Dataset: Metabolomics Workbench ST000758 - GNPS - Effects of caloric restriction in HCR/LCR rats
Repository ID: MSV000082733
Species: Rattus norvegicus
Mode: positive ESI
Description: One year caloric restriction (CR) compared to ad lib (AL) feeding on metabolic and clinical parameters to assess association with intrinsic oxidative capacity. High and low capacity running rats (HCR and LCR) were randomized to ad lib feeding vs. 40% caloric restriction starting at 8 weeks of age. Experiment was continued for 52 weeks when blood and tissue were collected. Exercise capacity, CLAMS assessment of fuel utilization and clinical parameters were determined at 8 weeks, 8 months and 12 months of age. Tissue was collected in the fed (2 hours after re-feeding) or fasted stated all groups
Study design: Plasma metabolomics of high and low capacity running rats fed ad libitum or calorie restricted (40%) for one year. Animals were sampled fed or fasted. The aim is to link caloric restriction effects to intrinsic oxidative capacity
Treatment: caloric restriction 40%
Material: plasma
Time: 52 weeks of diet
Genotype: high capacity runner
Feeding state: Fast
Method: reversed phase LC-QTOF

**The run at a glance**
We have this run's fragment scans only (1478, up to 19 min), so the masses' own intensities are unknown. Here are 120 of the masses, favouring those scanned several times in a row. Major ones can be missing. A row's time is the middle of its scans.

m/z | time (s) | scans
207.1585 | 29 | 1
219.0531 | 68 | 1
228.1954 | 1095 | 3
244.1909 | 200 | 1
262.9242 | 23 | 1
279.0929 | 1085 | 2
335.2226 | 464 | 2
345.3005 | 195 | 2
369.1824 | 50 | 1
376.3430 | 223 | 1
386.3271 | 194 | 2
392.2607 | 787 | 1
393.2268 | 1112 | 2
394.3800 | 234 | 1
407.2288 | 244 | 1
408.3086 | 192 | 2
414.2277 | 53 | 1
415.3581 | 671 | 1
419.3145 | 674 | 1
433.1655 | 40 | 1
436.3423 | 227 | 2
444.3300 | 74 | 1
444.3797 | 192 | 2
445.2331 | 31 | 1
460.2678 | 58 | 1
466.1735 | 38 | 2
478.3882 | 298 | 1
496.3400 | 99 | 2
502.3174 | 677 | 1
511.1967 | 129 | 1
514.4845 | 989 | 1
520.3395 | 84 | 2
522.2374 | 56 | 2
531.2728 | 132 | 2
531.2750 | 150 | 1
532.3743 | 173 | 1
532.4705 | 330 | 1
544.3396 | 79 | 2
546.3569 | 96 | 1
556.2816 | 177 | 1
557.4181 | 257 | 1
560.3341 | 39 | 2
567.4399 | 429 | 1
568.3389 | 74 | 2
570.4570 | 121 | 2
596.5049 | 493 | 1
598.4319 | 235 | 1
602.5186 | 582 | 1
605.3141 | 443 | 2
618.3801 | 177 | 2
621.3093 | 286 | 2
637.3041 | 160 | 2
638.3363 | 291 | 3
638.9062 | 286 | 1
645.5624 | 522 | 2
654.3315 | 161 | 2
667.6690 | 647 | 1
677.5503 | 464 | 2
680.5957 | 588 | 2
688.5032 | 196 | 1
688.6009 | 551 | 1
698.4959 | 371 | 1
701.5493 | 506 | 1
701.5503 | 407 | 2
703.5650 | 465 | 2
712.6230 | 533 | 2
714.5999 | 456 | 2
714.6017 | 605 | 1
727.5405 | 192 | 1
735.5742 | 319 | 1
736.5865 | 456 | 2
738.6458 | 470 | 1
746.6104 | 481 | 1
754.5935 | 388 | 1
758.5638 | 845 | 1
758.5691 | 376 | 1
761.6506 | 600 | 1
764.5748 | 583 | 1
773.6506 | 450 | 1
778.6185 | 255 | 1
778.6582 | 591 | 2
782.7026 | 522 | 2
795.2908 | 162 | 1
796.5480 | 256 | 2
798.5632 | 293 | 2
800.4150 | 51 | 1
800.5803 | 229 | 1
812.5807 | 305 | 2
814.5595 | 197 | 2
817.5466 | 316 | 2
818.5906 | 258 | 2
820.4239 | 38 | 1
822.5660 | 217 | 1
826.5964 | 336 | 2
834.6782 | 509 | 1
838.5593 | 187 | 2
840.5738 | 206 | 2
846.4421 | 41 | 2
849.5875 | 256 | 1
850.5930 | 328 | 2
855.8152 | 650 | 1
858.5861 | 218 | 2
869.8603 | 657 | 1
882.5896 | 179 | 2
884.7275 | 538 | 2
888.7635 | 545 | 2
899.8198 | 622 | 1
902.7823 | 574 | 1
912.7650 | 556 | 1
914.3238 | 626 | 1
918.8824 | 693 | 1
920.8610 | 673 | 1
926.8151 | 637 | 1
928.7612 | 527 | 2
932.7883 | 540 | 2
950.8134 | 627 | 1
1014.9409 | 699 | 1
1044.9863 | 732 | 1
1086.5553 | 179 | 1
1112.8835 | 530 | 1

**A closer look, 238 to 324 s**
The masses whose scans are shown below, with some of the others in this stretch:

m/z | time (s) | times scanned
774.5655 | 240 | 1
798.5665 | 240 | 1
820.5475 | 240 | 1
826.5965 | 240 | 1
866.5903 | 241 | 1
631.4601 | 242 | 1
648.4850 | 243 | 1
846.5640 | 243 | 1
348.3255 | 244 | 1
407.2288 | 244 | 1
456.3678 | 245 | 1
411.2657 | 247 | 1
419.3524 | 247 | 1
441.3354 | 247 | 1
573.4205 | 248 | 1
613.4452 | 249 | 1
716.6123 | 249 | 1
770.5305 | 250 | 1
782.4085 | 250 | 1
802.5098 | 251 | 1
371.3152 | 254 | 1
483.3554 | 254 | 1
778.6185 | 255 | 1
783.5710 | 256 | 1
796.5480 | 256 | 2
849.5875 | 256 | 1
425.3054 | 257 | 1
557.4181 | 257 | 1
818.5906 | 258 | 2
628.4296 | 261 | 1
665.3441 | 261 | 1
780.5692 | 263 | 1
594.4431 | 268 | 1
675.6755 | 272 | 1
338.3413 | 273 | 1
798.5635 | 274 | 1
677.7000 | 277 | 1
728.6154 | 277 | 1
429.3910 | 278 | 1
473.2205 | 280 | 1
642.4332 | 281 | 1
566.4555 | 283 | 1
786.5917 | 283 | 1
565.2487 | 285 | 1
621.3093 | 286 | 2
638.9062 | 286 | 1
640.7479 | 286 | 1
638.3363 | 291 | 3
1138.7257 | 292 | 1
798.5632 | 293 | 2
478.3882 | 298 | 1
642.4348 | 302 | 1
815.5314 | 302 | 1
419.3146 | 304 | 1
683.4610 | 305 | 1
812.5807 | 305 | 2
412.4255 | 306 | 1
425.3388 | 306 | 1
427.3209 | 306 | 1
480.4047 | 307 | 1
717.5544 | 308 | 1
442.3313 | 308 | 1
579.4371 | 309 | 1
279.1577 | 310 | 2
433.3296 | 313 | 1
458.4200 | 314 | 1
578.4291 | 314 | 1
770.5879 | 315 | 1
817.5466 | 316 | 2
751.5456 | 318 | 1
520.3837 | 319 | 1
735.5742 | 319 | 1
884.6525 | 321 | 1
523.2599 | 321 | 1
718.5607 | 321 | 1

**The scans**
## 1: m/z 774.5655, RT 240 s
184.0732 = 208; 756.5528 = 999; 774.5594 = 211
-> Probably PC 34:2;O, C42H80NO9P, as [M+H]+.
Peaks: 774.5594 C42H81NO9P+ (precursor); 756.5528 C42H79NO8P+; 184.0732 C5H15NO4P+

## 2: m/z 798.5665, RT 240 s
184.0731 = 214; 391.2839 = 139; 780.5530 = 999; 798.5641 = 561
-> C44H81NO9P+; most likely C44H80NO9P as [M+H]+. No structure assigned.
Peaks: 798.5641 C44H81NO9P+ (precursor); 780.5530 C44H79NO8P+; 391.2839 C24H39O4+; 184.0731 C5H15NO4P+

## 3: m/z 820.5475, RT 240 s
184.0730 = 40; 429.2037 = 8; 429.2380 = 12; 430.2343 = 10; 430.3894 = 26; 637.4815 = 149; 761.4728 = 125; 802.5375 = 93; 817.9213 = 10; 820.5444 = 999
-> Appears at about the same time as scan 2, and together they fit one molecule, C44H80NO9P, as [M+H]+ there and [M+Na]+ here. Probably PC 36:4;O, C44H80NO9P, as [M+Na]+.
Peaks: 820.5444 C44H80NNaO9P+ (precursor); 802.5375 C44H78NNaO8P+; 761.4728 C41H71NaO9P+; 430.3894 C25H52NO4+

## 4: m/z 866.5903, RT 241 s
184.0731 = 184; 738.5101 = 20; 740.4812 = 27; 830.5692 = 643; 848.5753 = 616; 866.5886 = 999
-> Tentatively the lipid PC 40:6;O2 (C48H84NO10P, [M+H]+).
Peaks: 866.5886 C48H85NO10P+ (precursor); 830.5692 C48H81NO8P+; 184.0731 C5H15NO4P+

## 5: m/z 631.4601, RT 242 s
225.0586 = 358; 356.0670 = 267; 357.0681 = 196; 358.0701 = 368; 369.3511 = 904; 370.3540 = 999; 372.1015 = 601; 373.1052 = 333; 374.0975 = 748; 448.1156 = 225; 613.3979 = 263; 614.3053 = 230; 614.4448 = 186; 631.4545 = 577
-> Best ion formula, uncertain: C38H63O7+. Another ion of the same compound would help confirm this. Much of the strong signal is not assigned to this ion.

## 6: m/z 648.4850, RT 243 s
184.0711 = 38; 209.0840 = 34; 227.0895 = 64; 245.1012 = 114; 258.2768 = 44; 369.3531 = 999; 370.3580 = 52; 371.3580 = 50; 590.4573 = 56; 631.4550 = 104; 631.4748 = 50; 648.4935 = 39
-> C38H66NO7+; most likely C38H62O7 as [M+NH4]+. No structure assigned.
Chance of each structure for C38H62O7 [M+NH4]+: CC=C(C)C(=O)OCC1OC(OC2CCC3(C)C(=CCC4C3CCC3(C)C(C(C)CCCC(C)C)CCC43)C2)C(O)C(O)C1O (in silico), p=13%; C=C(C)C(=O)OCCOCCOCCOC(=O)OC1CCC2(C)C(=CCC3C2CCC2(C)C(C(C)CCCC(C)C)CCC32)C1, p=4%; other, p=83%
Peaks: 631.4550 C38H63O7+; 369.3531 C27H45+; 245.1012 C11H17O6+

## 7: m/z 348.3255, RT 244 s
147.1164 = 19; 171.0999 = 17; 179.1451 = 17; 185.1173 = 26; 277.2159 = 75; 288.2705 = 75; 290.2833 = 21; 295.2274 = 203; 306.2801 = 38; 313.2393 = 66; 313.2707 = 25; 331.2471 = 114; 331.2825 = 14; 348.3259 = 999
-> Best ion formula, uncertain: C23H42NO+. This spectrum alone may not be enough to confirm it.

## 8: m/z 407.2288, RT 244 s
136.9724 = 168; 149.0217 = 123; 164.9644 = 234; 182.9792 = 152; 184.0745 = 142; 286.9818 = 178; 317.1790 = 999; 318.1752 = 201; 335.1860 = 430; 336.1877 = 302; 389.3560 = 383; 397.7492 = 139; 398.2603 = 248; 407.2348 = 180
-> Best ion formula, uncertain: C20H39O4S2+. This scan alone may not settle the call.

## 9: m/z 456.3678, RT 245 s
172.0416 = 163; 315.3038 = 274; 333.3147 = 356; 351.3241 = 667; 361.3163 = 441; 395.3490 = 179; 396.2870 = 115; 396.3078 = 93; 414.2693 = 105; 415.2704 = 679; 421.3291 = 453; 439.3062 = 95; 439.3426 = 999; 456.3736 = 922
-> Neutral losses: NH3 to 439.3426.

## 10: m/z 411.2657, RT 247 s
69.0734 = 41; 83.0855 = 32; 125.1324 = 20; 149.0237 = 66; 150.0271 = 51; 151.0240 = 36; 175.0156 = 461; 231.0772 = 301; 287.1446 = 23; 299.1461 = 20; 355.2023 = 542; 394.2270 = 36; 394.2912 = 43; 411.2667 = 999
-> Best ion formula, uncertain: C23H40O4P+.
Chance of each structure for C23H39O4P [M+H]+: CCCCOP(=O)(OCCCC)Oc1ccc(C2CCC(CCC)CC2)cc1 (in silico), p=15%; other, p=85%
Peaks: 411.2667 C23H40O4P+ (precursor); 355.2023 C19H32O4P+; 231.0772 C10H16O4P+; 175.0156 C6H8O4P+; 83.0855 C6H11+

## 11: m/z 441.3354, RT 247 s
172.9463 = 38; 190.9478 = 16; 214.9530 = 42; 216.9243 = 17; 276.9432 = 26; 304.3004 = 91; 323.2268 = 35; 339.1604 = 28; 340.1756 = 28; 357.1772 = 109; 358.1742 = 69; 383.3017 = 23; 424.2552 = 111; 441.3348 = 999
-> Best ion formula, uncertain: C27H46NaO3+. Another ion of the same compound would help confirm this.

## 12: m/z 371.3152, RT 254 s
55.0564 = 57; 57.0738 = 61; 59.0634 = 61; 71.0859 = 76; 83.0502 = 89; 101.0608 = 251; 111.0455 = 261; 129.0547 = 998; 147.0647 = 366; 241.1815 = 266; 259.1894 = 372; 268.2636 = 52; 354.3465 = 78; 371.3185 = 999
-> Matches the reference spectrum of Di(2-ethylhexyl) adipate. Formula C22H42O4, ion [M+H]+, structure CCCCC(CC)COC(=O)CCCCC(=O)OCC(CC)CCCC.
Peaks: 371.3185 C22H43O4+ (precursor); 259.1894 C14H27O4+ (*OC(=O)CCCCC(=O)OCC(CC)CCCC); 241.1815 C14H25O3+ (*C(=O)CCCCC(=O)OCC(CC)CCCC); 147.0647 C6H11O4+; 129.0547 C6H9O3+; 111.0455 C6H7O2+; 101.0608 C5H9O2+; 83.0502 C5H7O+; 71.0859 C5H11+

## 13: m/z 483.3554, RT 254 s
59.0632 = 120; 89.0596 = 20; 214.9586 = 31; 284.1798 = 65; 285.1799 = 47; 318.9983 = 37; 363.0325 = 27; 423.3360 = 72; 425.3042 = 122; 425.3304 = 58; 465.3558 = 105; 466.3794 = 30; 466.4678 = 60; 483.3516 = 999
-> Neutral losses: C2H4O2 to 423.3360. Low-mass fragments fit 89.0596 C4H9O2+. Often a marker: 89.0596 (polyethylene glycol unit); isomers are possible.

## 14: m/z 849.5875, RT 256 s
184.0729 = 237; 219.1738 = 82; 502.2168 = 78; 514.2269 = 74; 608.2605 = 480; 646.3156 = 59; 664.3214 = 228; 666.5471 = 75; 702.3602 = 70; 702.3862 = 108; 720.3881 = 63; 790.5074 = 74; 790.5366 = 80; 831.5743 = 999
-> Tentatively the lipid PC 40:7;O (C48H82NO9P, [M+H]+). The selected precursor is its M+1 isotope peak.

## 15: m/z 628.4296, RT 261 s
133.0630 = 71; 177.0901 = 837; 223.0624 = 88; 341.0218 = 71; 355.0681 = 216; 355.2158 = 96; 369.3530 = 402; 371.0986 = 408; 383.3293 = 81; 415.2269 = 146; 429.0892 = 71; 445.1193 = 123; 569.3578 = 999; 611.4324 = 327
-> Neutral losses: C3H9N to 569.3578.

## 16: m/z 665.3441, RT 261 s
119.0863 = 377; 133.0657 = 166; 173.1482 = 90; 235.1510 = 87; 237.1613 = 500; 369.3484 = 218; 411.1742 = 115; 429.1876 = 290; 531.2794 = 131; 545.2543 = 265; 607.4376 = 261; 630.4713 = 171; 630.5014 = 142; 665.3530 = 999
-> Low-mass fragments fit 119.0863 C9H11+.

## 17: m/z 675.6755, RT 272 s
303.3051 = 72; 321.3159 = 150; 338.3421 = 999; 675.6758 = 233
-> The ion is C44H87N2O2+.
Peaks: 675.6758 C44H87N2O2+ (precursor); 338.3421 C22H44NO+; 321.3159 C22H41O+; 303.3051 C22H39+

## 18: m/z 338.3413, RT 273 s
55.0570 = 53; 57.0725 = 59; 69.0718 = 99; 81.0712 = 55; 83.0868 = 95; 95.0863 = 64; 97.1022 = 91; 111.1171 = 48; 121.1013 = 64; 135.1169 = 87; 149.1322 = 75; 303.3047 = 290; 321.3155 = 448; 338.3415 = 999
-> The ion is C22H44NO+.
Peaks: 338.3415 C22H44NO+ (precursor); 321.3155 C22H41O+; 303.3047 C22H39+; 149.1322 C11H17+; 135.1169 C10H15+; 121.1013 C9H13+; 111.1171 C8H15+; 97.1022 C7H13+; 95.0863 C7H11+; 83.0868 C6H11+; 81.0712 C6H9+

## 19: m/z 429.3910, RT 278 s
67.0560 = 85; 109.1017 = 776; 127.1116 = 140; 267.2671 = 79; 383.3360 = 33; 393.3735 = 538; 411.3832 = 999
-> C26H53O4+; most likely C26H52O4 as [M+H]+. No structure assigned. Class: Fatty Acyls.
Peaks: 411.3832 C26H51O3+; 393.3735 C26H49O2+; 267.2671 C18H35O+; 127.1116 C8H15O+; 109.1017 C8H13+

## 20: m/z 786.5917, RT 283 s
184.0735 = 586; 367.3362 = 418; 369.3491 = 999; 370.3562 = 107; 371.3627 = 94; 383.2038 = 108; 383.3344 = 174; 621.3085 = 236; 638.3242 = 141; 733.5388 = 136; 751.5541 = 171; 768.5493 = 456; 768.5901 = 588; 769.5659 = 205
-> Neutral losses: NH3 to 769.5659, H2O + NH3 to 751.5541.

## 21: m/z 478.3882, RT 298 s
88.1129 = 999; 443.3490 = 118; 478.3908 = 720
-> The ion is C29H52NO4+.
Peaks: 478.3908 C29H52NO4+ (precursor); 88.1129 C5H14N+

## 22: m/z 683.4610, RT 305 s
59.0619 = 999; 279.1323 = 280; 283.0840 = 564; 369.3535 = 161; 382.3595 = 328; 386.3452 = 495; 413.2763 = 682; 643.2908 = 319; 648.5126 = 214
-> Best ion formula, uncertain: C36H69NaO8P+. Another ion of the same compound would help confirm this.

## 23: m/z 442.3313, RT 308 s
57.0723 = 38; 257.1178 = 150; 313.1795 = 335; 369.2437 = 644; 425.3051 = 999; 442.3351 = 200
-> The ion is C28H44NO3+.
Peaks: 442.3351 C28H44NO3+ (precursor); 425.3051 C28H41O3+; 369.2437 C24H33O3+; 313.1795 C20H25O3+; 257.1178 C16H17O3+

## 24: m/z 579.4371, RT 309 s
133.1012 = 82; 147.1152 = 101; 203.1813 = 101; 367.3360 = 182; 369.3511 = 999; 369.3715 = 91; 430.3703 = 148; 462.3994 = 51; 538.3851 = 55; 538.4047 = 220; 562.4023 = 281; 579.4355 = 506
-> Best ion formula, uncertain: C38H59O4+. This scan alone may not settle the call.
Peaks: 579.4355 C38H59O4+ (precursor); 538.4047 C35H54O4+•; 369.3715 C24H49O2+; 369.3511 C27H45+; 367.3360 C27H43+; 203.1813 C15H23+; 133.1012 C10H13+

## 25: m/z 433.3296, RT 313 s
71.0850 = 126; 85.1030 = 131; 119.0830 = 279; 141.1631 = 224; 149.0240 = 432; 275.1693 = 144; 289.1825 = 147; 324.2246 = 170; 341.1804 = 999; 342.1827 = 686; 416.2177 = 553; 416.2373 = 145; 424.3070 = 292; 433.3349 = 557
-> The ion is C27H45O4+. This scan alone may not settle the call. Much of the strong signal is not assigned to this ion.

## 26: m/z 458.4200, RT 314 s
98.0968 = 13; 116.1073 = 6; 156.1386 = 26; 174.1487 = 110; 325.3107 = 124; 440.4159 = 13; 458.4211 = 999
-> C27H56NO4+; most likely C27H55NO4 as [M+H]+. No structure assigned.
Chance of each structure for C27H55NO4 [M+H]+: CCCCCCCCCCCCCCCCCC(=O)OC(C)CN(CC(C)O)CC(C)O (in silico), p=10%; other, p=90%
Peaks: 458.4211 C27H56NO4+ (precursor); 325.3107 C21H41O2+; 174.1487 C9H20NO2+; 156.1386 C9H18NO+; 116.1073 C6H14NO+; 98.0968 C6H12N+

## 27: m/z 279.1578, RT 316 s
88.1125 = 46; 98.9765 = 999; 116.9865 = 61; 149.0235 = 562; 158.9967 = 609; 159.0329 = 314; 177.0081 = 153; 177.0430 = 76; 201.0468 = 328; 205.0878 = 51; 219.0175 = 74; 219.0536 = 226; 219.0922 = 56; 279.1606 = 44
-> Likely calcium adduct ion: CaC10H27N2O4+.

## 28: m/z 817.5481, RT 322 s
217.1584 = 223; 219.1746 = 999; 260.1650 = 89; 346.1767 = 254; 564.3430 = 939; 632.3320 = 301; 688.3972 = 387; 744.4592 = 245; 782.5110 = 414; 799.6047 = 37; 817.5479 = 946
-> C48H73N4O7+; most likely C48H69N3O7 as [M+NH4]+. No structure assigned.
Chance of each structure for C48H69N3O7 [M+NH4]+: CC(C)(C)c1cc(Cn2c(=O)n(Cc3cc(C(C)(C)C)c(O)c(C(C)(C)C)c3)c(=O)n(C(O)c3cc(C(C)(C)C)c(O)c(C(C)(C)C)c3)c2=O)cc(C(C)(C)C)c1O (in silico), p=12%; CC(C)(C)c1cc(Cn2c(=O)n(Cc3cc(C(C)(C)C)c(O)c(C(C)(C)C)c3)c(=O)n(Cc3cc(C(C)(C)C)c(O)c(C(C)(C)CO)c3)c2=O)cc(C(C)(C)C)c1O (in silico), p=4%; other, p=84%
Peaks: 817.5479 C48H73N4O7+ (precursor); 782.5110 C48H68N3O6+; 744.4592 C44H62N3O7+; 688.3972 C40H54N3O7+; 632.3320 C36H46N3O7+; 564.3430 C33H46N3O5+; 346.1767 C18H24N3O4+; 260.1650 C16H22NO2+; 219.1746 C15H23O+; 217.1584 C15H21O+

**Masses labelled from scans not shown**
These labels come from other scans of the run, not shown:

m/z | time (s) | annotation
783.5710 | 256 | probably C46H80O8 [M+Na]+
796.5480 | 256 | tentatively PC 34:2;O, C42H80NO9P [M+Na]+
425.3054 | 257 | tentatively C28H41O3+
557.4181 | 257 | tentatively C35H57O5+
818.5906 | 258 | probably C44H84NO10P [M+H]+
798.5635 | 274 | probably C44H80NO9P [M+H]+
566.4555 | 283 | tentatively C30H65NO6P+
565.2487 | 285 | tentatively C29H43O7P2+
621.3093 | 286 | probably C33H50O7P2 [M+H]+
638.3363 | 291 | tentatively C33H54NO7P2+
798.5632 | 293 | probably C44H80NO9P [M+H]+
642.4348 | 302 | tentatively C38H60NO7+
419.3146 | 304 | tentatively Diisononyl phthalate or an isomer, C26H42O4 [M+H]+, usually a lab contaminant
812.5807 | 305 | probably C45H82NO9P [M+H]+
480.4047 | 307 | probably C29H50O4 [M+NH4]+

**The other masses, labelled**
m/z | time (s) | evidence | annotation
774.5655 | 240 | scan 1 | likely PC 34:2;O, C42H80NO9P [M+H]+
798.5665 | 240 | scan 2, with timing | probably [M+H]+ of the molecule that gives 820.5475 (likely PC 36:4;O)
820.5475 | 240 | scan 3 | likely PC 36:4;O, C44H80NO9P [M+Na]+
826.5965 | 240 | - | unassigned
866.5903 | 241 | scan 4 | tentatively PC 40:6;O2, C48H84NO10P [M+H]+
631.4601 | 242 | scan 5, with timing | probably [M+H]+ of the molecule that gives 648.4850 (C38H62O7)
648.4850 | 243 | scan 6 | probably C38H62O7 [M+NH4]+
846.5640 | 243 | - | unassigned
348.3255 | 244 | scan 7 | tentatively C23H42NO+
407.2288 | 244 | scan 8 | tentatively C20H39O4S2+
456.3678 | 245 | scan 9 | unassigned
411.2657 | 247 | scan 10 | tentatively C23H40O4P+
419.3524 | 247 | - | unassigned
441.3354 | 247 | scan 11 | tentatively C27H46NaO3+
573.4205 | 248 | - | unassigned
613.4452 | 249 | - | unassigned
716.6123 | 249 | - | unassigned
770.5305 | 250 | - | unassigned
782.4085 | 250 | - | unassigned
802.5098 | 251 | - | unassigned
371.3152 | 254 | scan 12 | putatively Di(2-ethylhexyl) adipate, C22H42O4 [M+H]+, usually a lab contaminant
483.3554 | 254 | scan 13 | unassigned
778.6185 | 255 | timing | probably [M+NH4]+ of the molecule that gives 783.5710 (C46H80O8)
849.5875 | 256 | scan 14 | perhaps an isotope peak of C48H83NO9P+
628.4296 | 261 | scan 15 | unassigned
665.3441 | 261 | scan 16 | unassigned
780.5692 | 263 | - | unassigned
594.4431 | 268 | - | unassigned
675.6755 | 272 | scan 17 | C44H87N2O2+
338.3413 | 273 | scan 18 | C22H44NO+
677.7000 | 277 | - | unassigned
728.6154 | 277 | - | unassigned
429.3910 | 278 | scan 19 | probably C26H52O4 [M+H]+
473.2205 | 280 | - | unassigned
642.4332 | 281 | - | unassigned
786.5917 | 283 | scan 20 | unassigned
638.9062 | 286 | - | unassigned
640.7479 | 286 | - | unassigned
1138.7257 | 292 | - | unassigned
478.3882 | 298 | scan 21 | C29H52NO4+
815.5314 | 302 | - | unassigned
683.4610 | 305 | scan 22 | tentatively C36H69NaO8P+
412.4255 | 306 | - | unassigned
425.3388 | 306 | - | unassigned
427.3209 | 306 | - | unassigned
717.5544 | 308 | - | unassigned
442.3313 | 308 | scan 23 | C28H44NO3+
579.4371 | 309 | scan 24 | tentatively C38H59O4+
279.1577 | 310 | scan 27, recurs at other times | probably a calcium adduct ion (perhaps background, or a peak's tail)
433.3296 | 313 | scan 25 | probably C27H45O4+ (the spectrum may be mixed)
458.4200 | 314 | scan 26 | probably C27H55NO4 [M+H]+
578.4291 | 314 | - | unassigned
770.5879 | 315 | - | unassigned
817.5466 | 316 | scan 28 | probably C48H69N3O7 [M+NH4]+
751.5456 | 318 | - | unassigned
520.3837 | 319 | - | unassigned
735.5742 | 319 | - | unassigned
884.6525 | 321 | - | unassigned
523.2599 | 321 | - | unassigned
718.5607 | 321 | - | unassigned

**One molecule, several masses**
- At 240 s, 2 masses probably come from one molecule, likely PC 36:4;O (C44H80NO9P): 820.5475 [M+Na]+ and 798.5665 [M+H]+.
- At 243 s, 2 masses probably come from one molecule, C38H62O7: 648.4850 [M+NH4]+ and 631.4601 [M+H]+.
- At 256 s, 2 masses probably come from one molecule, C46H80O8: 783.5710 [M+Na]+ and 778.6185 [M+NH4]+.